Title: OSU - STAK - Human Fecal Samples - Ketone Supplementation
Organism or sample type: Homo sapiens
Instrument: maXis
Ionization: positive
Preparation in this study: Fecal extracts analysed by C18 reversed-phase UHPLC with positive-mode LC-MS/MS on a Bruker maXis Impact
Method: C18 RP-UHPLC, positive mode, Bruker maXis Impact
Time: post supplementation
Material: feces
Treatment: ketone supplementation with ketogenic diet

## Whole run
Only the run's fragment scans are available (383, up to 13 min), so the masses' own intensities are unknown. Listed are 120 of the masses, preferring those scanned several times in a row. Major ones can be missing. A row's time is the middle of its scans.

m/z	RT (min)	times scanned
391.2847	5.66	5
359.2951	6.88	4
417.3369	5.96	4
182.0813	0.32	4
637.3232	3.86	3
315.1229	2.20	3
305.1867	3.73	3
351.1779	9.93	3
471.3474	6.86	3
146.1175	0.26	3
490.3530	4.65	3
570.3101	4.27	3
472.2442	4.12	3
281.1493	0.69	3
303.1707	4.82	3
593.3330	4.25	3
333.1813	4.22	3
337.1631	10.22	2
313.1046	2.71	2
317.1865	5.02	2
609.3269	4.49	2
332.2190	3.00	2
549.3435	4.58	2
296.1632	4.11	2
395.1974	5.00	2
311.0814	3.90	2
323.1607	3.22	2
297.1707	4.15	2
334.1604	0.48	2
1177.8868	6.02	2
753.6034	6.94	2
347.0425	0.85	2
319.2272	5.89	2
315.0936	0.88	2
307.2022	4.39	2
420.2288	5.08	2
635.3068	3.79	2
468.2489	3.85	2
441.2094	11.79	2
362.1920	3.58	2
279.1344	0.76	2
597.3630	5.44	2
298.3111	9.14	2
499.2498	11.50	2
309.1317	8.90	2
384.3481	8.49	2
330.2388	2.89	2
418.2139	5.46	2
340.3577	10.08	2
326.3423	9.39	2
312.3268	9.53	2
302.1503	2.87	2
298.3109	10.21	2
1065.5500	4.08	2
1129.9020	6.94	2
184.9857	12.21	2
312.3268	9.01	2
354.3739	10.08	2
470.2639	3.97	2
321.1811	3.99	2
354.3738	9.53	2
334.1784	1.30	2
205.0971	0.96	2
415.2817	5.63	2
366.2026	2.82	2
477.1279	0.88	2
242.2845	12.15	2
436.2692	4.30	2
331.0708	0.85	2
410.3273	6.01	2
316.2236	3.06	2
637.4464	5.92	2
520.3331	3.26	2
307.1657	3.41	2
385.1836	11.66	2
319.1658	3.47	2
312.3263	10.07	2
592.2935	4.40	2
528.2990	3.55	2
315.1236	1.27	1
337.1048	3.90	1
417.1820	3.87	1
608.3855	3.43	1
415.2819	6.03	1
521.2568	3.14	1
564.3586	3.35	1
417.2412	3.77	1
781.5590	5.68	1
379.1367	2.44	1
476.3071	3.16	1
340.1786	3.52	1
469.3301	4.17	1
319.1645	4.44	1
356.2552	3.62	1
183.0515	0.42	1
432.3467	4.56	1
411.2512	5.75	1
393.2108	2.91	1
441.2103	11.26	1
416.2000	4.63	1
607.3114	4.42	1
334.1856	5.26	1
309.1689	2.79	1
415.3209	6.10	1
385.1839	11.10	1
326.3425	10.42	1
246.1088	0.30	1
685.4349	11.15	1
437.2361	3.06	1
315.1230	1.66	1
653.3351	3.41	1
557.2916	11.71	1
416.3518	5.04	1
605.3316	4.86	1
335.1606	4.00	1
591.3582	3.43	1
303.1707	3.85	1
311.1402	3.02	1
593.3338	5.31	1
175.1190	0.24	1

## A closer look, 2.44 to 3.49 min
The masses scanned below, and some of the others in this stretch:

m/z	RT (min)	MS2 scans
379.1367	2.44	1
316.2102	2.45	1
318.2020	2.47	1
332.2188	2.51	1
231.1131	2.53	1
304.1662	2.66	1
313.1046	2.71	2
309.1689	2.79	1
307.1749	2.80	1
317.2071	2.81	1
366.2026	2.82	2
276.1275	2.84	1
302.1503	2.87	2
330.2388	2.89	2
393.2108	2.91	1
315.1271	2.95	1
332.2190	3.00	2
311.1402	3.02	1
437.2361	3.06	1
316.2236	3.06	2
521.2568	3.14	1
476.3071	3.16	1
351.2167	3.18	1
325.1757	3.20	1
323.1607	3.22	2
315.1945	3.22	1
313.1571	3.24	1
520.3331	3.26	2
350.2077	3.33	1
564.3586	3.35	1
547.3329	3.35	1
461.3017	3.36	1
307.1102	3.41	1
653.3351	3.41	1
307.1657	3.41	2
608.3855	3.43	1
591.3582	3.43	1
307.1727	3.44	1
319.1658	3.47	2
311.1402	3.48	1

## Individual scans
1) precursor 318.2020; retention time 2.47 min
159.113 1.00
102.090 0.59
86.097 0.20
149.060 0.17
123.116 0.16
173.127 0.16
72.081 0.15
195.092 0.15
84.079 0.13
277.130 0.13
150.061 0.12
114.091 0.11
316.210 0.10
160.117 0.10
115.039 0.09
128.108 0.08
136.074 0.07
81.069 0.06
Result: C14H28N3O5+; most likely C14H27N3O5 as [M+H]+. No structure assigned. This scan alone may not settle the call. (p = 0.91).
Peaks:
- 72.081 C4H10N+
- 81.069 C6H9+
- 86.097 C5H12N+
- 102.090 C5H12NO+
- 114.091 C6H12NO+
- 115.039 C5H7O3+
- 123.116 C9H15+ loss of C5H13N3O5
- 149.060 C9H9O2+
- 159.113 C7H15N2O2+ loss of C7H13NO3
- 173.127 C8H17N2O2+ loss of C6H11NO3
Possible structures for C14H27N3O5 [M+H]+ (probability):
- Ser-Val-Leu, CC(C)CC(NC(=O)C(NC(=O)C(N)CO)C(C)C)C(=O)O, p=7%
- Ser-Val-Ile, CCC(C)C(NC(=O)C(NC(=O)C(N)CO)C(C)C)C(=O)O, p=5%
- Ser-Leu-Val, CC(C)CC(NC(=O)C(N)CO)C(=O)NC(C(=O)O)C(C)C, p=3%
- other, p=85%

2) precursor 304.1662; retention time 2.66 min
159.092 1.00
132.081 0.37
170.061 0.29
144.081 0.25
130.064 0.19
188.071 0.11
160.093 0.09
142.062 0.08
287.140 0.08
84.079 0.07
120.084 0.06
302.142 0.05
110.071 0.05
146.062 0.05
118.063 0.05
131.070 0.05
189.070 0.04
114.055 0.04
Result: [M+H]+ of C16H21N3O3; probably tryptophylvaline, CC(C)C(NC(=O)C(N)Cc1c[nH]c2ccccc12)C(=O)O or a near isomer. (p = 0.71). Likely class: Carboxylic acids and derivatives.
Peaks:
- 110.071 C5H8N3+ loss of C11H14O3
- 130.064 C9H8N+ loss of C7H14N2O3
- 132.081 C9H10N+ loss of C7H12N2O3
- 144.081 C10H10N+ loss of C6H12N2O3
- 159.092 C10H11N2+ loss of C6H11NO3
- 189.070 C15H9+
- 287.140 C16H19N2O3+ loss of NH3

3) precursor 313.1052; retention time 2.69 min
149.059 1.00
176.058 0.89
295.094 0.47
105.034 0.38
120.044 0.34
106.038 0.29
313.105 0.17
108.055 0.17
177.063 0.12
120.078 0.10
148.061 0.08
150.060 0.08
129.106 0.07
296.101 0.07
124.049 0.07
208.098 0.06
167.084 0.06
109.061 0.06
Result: Best structure, with high confidence: Pteroic acid, Nc1nc(O)c2nc(CNc3ccc(C(=O)O)cc3)cnc2n1 (C14H12N6O3, [M+H]+). (p = 0.96). Likely class: Pteridines and derivatives.
Peaks:
- 105.034 C7H5O+ benzoyl
- 108.055 C5H6N3+
- 120.044 C7H6NO+ loss of C7H7N5O2
- 148.061 C6H6N5+ loss of C8H7NO3
- 149.059 C9H9O2+ loss of C5H4N6O
- 176.058 C9H8N2O2+•
- 295.094 C14H11N6O2+ loss of H2O
- 313.105 C14H13N6O3+ precursor
Possible structures for C14H12N6O3 [M+H]+ (probability):
- Pteroic acid, Nc1nc(O)c2nc(CNc3ccc(C(=O)O)cc3)cnc2n1, p=96%
- other, p=4%

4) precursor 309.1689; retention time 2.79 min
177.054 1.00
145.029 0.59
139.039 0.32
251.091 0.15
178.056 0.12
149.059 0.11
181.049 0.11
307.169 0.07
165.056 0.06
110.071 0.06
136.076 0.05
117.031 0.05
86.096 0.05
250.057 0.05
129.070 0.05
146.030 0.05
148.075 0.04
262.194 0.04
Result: Candidate ion formulas, none certain: C17H25O5+, score 0.25. Small ions: 139.039 C7H7O3+, 136.076 C8H10NO+, 110.071 C5H8N3+.

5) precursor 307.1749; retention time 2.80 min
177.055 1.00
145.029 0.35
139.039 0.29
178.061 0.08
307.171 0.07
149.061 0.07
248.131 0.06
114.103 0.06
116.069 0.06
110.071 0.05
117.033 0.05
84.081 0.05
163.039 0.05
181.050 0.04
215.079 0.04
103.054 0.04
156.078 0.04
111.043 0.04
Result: [M+H]+ of C15H22N4O3; a weak lead is Feruloyl agmatine, COc1cc(C=CC(=O)NCCCCNC(=N)N)ccc1O or something close to it. (p = 0.69). Likely class: Cinnamic acids and derivatives.
Peaks:
- 84.081 C5H10N+
- 110.071 C5H8N3+ loss of C10H15NO3
- 114.103 C5H12N3+ loss of C10H11NO3
- 117.033 C8H5O+ loss of C7H18N4O2
- 139.039 C7H7O3+ loss of C8H16N4
- 145.029 C9H5O2+ loss of C6H18N4O
- 163.039 C9H7O3+ loss of C6H16N4
- 177.055 C10H9O3+ loss of C5H14N4
Possible structures for C15H22N4O3 [M+H]+ (probability):
- Feruloyl agmatine, COc1cc(C=CC(=O)NCCCCNC(=N)N)ccc1O, p=47%
- COc1cc(C=CC(=O)NC(N)=NCCCCN)ccc1O, p=3%
- other, p=50%

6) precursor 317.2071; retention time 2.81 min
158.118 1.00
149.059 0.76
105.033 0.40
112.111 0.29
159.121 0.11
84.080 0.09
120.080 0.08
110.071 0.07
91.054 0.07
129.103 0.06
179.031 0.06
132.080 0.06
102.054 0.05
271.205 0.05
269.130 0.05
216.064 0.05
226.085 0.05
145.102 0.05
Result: Small ions: 158.118 C8H16NO2+, 110.071 C5H8N3+, 102.054 C4H8NO2+, 91.054 C7H7+, 84.080 C5H10N+.

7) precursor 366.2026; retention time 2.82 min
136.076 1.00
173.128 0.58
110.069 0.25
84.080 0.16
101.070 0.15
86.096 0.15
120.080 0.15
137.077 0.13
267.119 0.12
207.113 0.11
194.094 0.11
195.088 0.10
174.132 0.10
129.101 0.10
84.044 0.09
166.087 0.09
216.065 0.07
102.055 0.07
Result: C18H28N3O5+; most likely C18H27N3O5 as [M+H]+. No structure assigned. (p = 0.95).
Peaks:
- 84.044 C4H6NO+
- 84.080 C5H10N+
- 86.096 C5H12N+
- 101.070 C4H9N2O+
- 102.055 C4H8NO2+
- 120.080 C8H10N+
- 129.101 C6H13N2O+
- 136.076 C8H10NO+
- 173.128 C8H17N2O2+ loss of C10H11NO3
- 194.094 C11H14O3+•
- 195.088 C10H13NO3+•
- 207.113 C11H15N2O2+ loss of C7H13NO3
Possible structures for C18H27N3O5 [M+H]+ (probability):
- Ala-Tyr-Leu, CC(C)CC(NC(=O)C(Cc1ccc(O)cc1)NC(=O)C(C)N)C(=O)O, p=5%
- Ala-Tyr-Ile, CCC(C)C(NC(=O)C(Cc1ccc(O)cc1)NC(=O)C(C)N)C(=O)O, p=4%
- Tyr-Ala-Leu, CC(C)CC(NC(=O)C(C)NC(=O)C(N)Cc1ccc(O)cc1)C(=O)O, p=4%
- other, p=87%

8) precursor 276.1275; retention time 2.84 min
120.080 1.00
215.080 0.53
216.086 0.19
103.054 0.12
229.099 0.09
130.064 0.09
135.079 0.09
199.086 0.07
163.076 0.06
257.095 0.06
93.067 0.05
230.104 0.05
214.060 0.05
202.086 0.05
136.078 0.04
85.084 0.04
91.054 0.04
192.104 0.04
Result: Small ions: 120.080 C8H10N+, 103.054 C8H7+. Often a marker: 120.080 (phenylalanine immonium); isomers are possible.

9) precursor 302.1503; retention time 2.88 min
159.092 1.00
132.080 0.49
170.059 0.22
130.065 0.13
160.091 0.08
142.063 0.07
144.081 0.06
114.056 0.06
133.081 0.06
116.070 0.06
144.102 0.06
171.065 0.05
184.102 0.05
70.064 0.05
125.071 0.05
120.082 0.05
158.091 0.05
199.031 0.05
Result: [M+H]+ of C16H19N3O3; probably trp-pro, NC(Cc1c[nH]c2ccccc12)C(=O)N1CCCC1C(=O)O or a near isomer. (p = 0.83). Likely class: Carboxylic acids and derivatives.
Peaks:
- 70.064 C4H8N+
- 116.070 C5H10NO2+ loss of C11H10N2O
- 125.071 C6H9N2O+ loss of C10H11NO2
- 130.065 C9H8N+ loss of C7H12N2O3
- 132.080 C9H10N+ loss of C7H10N2O3
- 144.081 C10H10N+ loss of C6H10N2O3
- 144.102 C7H14NO2+ loss of C9H6N2O
- 159.092 C10H11N2+ loss of C6H9NO3
- 170.059 C11H8NO+ loss of C5H12N2O2

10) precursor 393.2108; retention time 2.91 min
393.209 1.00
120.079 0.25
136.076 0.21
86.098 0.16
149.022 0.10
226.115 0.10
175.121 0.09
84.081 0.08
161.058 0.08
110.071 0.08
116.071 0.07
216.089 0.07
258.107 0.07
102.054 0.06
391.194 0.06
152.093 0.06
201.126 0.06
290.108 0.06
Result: Small ions: 152.093 C6H10N5+, 136.076 C8H10NO+, 116.071 C5H10NO2+, 102.054 C4H8NO2+, 84.081 C5H10N+. Often a marker: 136.076 (tyrosine immonium), 84.081 (lysine or pipecolate immonium); isomers are possible.

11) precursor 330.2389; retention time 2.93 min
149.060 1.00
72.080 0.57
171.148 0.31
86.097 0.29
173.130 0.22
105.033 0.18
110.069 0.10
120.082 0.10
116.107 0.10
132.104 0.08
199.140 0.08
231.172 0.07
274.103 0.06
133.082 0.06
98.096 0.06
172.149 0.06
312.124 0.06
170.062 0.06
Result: C16H32N3O4+; most likely C16H31N3O4 as [M+H]+. No structure assigned. (p = 0.93).
Peaks:
- 72.080 C4H10N+
- 86.097 C5H12N+
- 98.096 C6H12N+
- 105.033 C7H5O+
- 116.107 C6H14NO+
- 149.060 C9H9O2+
- 171.148 C9H19N2O+ loss of C7H13NO3
Possible structures for C16H31N3O4 [M+H]+ (probability):
- Val-Val-Ile, CCC(C)C(NC(=O)C(NC(=O)C(N)C(C)C)C(C)C)C(=O)O, p=7%
- Val-Val-Leu, CC(C)CC(NC(=O)C(NC(=O)C(N)C(C)C)C(C)C)C(=O)O, p=5%
- other, p=88%

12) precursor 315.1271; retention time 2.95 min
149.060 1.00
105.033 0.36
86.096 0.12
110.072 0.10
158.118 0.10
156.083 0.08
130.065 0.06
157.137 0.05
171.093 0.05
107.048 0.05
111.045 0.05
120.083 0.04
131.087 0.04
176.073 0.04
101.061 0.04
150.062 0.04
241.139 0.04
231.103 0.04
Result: Small ions: 130.065 C9H8N+, 86.096 C5H12N+.

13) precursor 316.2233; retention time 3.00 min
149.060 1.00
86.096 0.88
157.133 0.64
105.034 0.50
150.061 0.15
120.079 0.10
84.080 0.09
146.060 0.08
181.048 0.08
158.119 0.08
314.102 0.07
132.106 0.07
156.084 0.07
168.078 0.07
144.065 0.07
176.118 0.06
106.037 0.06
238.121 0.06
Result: C15H30N3O4+; most likely C15H29N3O4 as [M+H]+. No structure assigned. (p = 0.93).
Peaks:
- 84.080 C5H10N+
- 86.096 C5H12N+
- 105.034 C7H5O+
- 144.065 C6H10NO3+ loss of C9H20N2O
- 146.060 C9H8NO+
- 149.060 C9H9O2+
- 157.133 C8H17N2O+ loss of C7H13NO3
Possible structures for C15H29N3O4 [M+H]+ (probability):
- Ala-Leu-Leu, CC(C)CC(NC(=O)C(CC(C)C)NC(=O)C(C)N)C(=O)O, p=12%
- Ala-Leu-Ile, CCC(C)C(NC(=O)C(CC(C)C)NC(=O)C(C)N)C(=O)O, p=5%
- Ala-Ile-Ile, CCC(C)C(NC(=O)C(NC(=O)C(C)N)C(C)CC)C(=O)O, p=4%
- Ala-Ile-Leu, CCC(C)C(NC(=O)C(C)N)C(=O)NC(CC(C)C)C(=O)O, p=4%
- other, p=75%

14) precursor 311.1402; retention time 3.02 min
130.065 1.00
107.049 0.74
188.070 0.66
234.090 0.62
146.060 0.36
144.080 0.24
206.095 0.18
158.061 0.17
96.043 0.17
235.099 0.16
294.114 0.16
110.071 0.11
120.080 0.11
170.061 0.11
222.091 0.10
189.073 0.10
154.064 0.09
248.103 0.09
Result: [M+H]+ of C18H18N2O3; a weak lead is O=C(O)C(Cc1c[nH]c2ccccc12)NCc1ccc(O)cc1 or something close to it. (p = 0.51).
Peaks:
- 96.043 C5H6NO+
- 107.049 C7H7O+
- 130.065 C9H8N+ loss of C9H11NO3
- 144.080 C10H10N+ loss of C8H9NO3
- 146.060 C9H8NO+ loss of C9H11NO2
- 170.061 C11H8NO+ loss of C7H11NO2
- 188.070 C11H10NO2+ loss of C7H9NO
- 206.095 C15H12N+ loss of C3H7NO3
- 222.091 C15H12NO+ loss of C3H7NO2
- 234.090 C16H12NO+ loss of C2H7NO2
- 235.099 C16H13NO+•
Possible structures for C18H18N2O3 [M+H]+ (probability):
- O=C(O)C(Cc1c[nH]c2ccccc12)NCc1ccc(O)cc1, p=28%
- O=C(O)C(Cc1c[nH]c2ccccc12)NCc1ccccc1O, p=4%
- other, p=68%

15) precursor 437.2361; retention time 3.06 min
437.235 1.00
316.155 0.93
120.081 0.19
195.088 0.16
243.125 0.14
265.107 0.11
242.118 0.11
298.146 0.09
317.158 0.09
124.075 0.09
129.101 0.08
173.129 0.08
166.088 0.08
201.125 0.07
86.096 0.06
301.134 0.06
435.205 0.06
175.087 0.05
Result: Small ions: 120.081 C8H10N+, 86.096 C5H12N+. Often a marker: 120.081 (phenylalanine immonium); isomers are possible.

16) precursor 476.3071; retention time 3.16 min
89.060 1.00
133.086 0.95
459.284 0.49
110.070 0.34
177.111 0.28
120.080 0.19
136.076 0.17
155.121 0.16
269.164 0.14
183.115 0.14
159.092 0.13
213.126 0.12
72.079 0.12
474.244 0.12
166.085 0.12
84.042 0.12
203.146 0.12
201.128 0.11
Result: [M+NH4]+ of C20H42O11, probably decaethylene glycol, OCCOCCOCCOCCOCCOCCOCCOCCOCCOCCO. (p = 0.85). Likely class: Organooxygen compounds.
Peaks:
- 89.060 C4H9O2+ (*CCOCCO)
- 133.086 C6H13O3+ (*CCOCCOCCO)
- 166.085 C9H12NO2+
- 177.111 C8H17O4+ (*CCOCCOCCOCCO)
- 201.128 C14H17O+
Possible structures for C20H42O11 [M+NH4]+ (probability):
- decaethylene glycol, OCCOCCOCCOCCOCCOCCOCCOCCOCCOCCO, p=85%
- other, p=15%

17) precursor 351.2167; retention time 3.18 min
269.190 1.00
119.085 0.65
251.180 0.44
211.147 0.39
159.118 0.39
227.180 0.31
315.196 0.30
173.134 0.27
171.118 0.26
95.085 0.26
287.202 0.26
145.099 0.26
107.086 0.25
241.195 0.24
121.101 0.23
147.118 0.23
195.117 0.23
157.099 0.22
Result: Small ions: 121.101 C9H13+, 119.085 C9H11+, 107.086 C8H11+, 95.085 C7H11+.

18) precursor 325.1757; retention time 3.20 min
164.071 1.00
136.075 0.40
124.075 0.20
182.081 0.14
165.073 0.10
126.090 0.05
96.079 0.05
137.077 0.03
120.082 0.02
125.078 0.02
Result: Ion formula probably C16H25N2O5+. This spectrum alone may not be enough to confirm it. (p = 0.72).
Peaks:
- 124.075 C7H10NO+
- 136.075 C8H10NO+ loss of C8H15NO4
- 164.071 C9H10NO2+ loss of C7H15NO3
- 182.081 C9H12NO3+ loss of C7H13NO2

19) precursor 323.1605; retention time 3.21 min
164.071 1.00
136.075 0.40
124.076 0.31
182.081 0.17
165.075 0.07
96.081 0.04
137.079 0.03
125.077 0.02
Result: Ion formula probably C16H23N2O5+. (p = 0.51).
Peaks:
- 96.081 C6H10N+
- 124.076 C7H10NO+ loss of C9H13NO4
- 136.075 C8H10NO+ loss of C8H13NO4
- 164.071 C9H10NO2+ loss of C7H13NO3
- 182.081 C9H12NO3+ loss of C7H11NO2

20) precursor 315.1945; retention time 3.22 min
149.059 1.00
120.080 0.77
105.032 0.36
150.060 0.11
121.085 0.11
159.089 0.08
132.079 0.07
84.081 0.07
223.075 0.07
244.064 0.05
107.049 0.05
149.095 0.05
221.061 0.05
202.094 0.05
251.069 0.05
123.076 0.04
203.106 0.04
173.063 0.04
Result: Small ions: 120.080 C8H10N+, 84.081 C5H10N+. Often a marker: 120.080 (phenylalanine immonium); isomers are possible.

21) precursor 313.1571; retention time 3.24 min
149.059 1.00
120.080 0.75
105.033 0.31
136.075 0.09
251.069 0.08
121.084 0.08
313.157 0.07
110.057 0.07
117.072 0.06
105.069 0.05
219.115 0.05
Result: Ion formula probably C18H21N2O3+. (p = 0.61).
Peaks:
- 105.033 C7H5O+
- 105.069 C8H9+
- 120.080 C8H10N+ loss of C10H11NO3
- 136.075 C8H10NO+ loss of C10H11NO2
- 149.059 C9H9O2+ loss of C9H12N2O
- 313.157 C18H21N2O3+ precursor

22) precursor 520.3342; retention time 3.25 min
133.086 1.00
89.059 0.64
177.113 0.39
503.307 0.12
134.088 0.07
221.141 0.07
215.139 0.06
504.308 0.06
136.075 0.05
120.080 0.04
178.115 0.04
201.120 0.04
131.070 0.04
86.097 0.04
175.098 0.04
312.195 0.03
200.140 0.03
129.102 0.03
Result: [M+NH4]+ of C22H46O12, probably undecaethylene glycol, OCCOCCOCCOCCOCCOCCOCCOCCOCCOCCOCCO. (p = 0.82). Likely class: Organooxygen compounds.
Peaks:
- 89.059 C4H9O2+ (*CCOCCO)
- 133.086 C6H13O3+ (*CCOCCOCCO)
- 503.307 C22H47O12+ loss of NH3
Possible structures for C22H46O12 [M+NH4]+ (probability):
- undecaethylene glycol, OCCOCCOCCOCCOCCOCCOCCOCCOCCOCCOCCO, p=82%
- other, p=18%

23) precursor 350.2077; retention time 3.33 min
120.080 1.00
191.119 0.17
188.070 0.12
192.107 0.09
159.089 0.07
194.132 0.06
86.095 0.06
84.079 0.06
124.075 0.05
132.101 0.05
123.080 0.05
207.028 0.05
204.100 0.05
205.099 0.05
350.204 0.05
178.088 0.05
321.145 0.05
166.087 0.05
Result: [M+H]+ of C18H27N3O4; a weak lead is Ala-Leu-Phe, CC(C)CC(NC(=O)C(C)N)C(=O)NC(Cc1ccccc1)C(=O)O or something close to it. (p = 0.52). Likely class: Polypeptides. This scan alone may not settle the call.
Peaks:
- 120.080 C8H10N+
- 123.080 C8H11O+
- 124.075 C7H10NO+
- 166.087 C9H12NO2+ loss of C9H16N2O2
- 188.070 C11H10NO2+ loss of C7H18N2O2
- 350.204 C18H28N3O4+ precursor
Possible structures for C18H27N3O4 [M+H]+ (probability):
- Ala-Leu-Phe, CC(C)CC(NC(=O)C(C)N)C(=O)NC(Cc1ccccc1)C(=O)O, p=36%
- Ala-Ile-Phe, CCC(C)C(NC(=O)C(C)N)C(=O)NC(Cc1ccccc1)C(=O)O, p=4%
- Ala-Phe-Leu, CC(C)CC(NC(=O)C(Cc1ccccc1)NC(=O)C(C)N)C(=O)O, p=3%
- other, p=57%

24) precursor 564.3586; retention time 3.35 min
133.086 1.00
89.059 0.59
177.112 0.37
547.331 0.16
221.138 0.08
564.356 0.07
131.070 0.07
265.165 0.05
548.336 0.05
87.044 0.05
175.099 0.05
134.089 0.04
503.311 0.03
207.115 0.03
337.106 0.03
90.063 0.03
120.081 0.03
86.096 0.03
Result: Level 3: C24H50O13 | [M+NH4]+ | dodecaethylene glycol or isomer | OCCOCCOCCOCCOCCOCCOCCOCCOCCOCCOCCOCCO. Belongs to Organooxygen compounds.
Peaks:
- 87.044 C4H7O2+
- 89.059 C4H9O2+
- 131.070 C6H11O3+
- 133.086 C6H13O3+
- 177.112 C8H17O4+
- 221.138 C10H21O5+
- 265.165 C12H25O6+
- 547.331 C24H51O13+ loss of NH3
- 564.356 C24H54NO13+ precursor

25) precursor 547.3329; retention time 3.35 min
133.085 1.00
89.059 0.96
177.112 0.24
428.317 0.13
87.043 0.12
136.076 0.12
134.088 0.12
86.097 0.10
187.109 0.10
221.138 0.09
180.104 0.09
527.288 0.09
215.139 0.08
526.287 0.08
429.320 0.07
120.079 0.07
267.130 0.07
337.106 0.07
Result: Comes out with scan 24, and the two masses fit one molecule, C24H50O13, as [M+NH4]+ there and [M+H]+ here. Going by this scan only: Small ions: 136.076 C8H10NO+, 89.059 C4H9O2+, 87.043 C4H7O2+. Often a marker: 89.059 (polyethylene glycol unit); isomers are possible.

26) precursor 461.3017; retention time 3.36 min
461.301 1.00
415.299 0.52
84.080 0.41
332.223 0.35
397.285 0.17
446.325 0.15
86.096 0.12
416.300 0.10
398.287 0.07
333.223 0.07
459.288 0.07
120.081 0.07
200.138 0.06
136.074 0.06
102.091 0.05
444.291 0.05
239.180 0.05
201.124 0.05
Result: Neutral losses: CH2O2 + H2O to 397.285. Small ions: 120.081 C8H10N+, 102.091 C5H12NO+, 86.096 C5H12N+, 84.080 C5H10N+. Often a marker: 86.096 (leucine or isoleucine immonium), 84.080 (lysine or pipecolate immonium); isomers are possible.

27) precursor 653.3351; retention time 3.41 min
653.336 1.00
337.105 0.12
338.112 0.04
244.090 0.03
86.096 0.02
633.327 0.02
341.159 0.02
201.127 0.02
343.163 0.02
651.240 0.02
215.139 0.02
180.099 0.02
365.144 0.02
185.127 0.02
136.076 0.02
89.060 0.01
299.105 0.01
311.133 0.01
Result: Neutral losses: HF to 633.327. Small ions: 136.076 C8H10NO+, 89.060 C4H9O2+, 86.096 C5H12N+. Often a marker: 86.096 (leucine or isoleucine immonium); isomers are possible.

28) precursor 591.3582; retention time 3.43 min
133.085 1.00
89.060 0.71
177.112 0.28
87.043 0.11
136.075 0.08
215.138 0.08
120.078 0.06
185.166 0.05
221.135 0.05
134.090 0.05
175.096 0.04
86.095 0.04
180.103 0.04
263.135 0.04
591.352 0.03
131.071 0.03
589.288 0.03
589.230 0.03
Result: [M+H]+ of C26H54O14; a weak lead is HO-PEG13-OH, OCCOCCOCCOCCOCCOCCOCCOCCOCCOCCOCCOCCOCCO or something close to it. This ion alone may not settle the call. (p = 0.54).
Peaks:
- 87.043 C4H7O2+
- 89.060 C4H9O2+
- 133.085 C6H13O3+
- 175.096 C8H15O4+
- 177.112 C8H17O4+
- 591.352 C26H55O14+ precursor

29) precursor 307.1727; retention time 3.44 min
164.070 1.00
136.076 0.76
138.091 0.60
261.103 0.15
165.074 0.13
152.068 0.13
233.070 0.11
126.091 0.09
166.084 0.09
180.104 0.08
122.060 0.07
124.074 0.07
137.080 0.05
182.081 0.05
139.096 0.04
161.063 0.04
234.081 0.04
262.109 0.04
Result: Small ions: 138.091 C8H12NO+, 136.076 C8H10NO+, 122.060 C7H8NO+. Often a marker: 136.076 (tyrosine immonium); isomers are possible.

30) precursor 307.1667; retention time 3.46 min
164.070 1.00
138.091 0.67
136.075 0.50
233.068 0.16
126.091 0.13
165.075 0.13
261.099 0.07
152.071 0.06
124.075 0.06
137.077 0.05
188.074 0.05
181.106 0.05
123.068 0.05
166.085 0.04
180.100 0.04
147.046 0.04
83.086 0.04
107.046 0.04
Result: Composition C16H23N2O4+; not identified further. This scan alone may not settle the call. (p = 0.90).
Peaks:
- 83.086 C6H11+
- 124.075 C7H10NO+ loss of C9H13NO3
- 126.091 C7H12NO+ loss of C9H11NO3
- 136.075 C8H10NO+ loss of C8H13NO3
- 138.091 C8H12NO+ loss of C8H11NO3
- 152.071 C8H10NO2+ loss of C8H13NO2
- 164.070 C9H10NO2+ loss of C7H13NO2
- 233.068 C12H11NO4+•

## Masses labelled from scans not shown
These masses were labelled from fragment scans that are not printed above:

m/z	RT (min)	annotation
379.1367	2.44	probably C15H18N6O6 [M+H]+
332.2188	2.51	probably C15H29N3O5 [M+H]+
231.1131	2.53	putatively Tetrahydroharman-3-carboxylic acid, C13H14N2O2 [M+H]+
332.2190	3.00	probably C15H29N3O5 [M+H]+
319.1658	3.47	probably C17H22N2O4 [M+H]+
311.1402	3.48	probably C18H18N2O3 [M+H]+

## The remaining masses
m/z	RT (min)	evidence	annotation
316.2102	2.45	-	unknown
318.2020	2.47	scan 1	probably C14H27N3O5 [M+H]+
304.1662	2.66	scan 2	likely tryptophylvaline or an isomer, C16H21N3O3 [M+H]+
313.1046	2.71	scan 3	Pteroic acid, C14H12N6O3 [M+H]+
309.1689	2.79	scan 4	unknown
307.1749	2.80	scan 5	tentatively Feruloyl agmatine or an isomer, C15H22N4O3 [M+H]+
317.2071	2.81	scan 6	unknown
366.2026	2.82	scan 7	probably C18H27N3O5 [M+H]+
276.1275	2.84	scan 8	unknown
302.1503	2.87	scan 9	likely trp-pro or an isomer, C16H19N3O3 [M+H]+
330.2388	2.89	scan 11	probably C16H31N3O4 [M+H]+
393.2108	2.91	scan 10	unknown
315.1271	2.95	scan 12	unknown
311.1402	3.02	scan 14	tentatively O=C(O)C(Cc1c[nH]c2ccccc12)NCc1ccc(O)cc1 or an isomer, C18H18N2O3 [M+H]+
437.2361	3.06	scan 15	unknown
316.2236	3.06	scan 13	probably C15H29N3O4 [M+H]+
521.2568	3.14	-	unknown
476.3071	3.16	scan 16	likely decaethylene glycol, C20H42O11 [M+NH4]+, usually a lab contaminant
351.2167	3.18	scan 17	unknown
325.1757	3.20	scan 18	tentatively C16H25N2O5+
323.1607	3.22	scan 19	tentatively C16H23N2O5+
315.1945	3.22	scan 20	unknown
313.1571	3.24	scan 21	tentatively C18H21N2O3+
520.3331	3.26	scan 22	likely undecaethylene glycol, C22H46O12 [M+NH4]+, usually a lab contaminant
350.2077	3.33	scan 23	tentatively Ala-Leu-Phe or an isomer, C18H27N3O4 [M+H]+
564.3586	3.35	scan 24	tentatively dodecaethylene glycol or an isomer, C24H50O13 [M+NH4]+, usually a lab contaminant
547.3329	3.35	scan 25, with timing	probably [M+H]+ of the molecule that gives 564.3586 (tentatively dodecaethylene glycol or an isomer), usually a lab contaminant
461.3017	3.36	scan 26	unknown
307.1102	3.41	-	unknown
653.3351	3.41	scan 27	unknown
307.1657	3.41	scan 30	probably C16H23N2O4+
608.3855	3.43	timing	probably [M+NH4]+ of the molecule that gives 591.3582 (tentatively HO-PEG13-OH or an isomer), usually a lab contaminant
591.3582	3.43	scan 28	tentatively HO-PEG13-OH or an isomer, C26H54O14 [M+H]+, usually a lab contaminant
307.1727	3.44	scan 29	unknown

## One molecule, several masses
- At 3.35 min, 2 masses probably come from one molecule, tentatively dodecaethylene glycol or an isomer (C24H50O13), usually a lab contaminant: 564.3586 [M+NH4]+ and 547.3329 [M+H]+.
- At 3.43 min, 2 masses probably come from one molecule, tentatively HO-PEG13-OH or an isomer (C26H54O14), usually a lab contaminant: 591.3582 [M+H]+ and 608.3855 [M+NH4]+.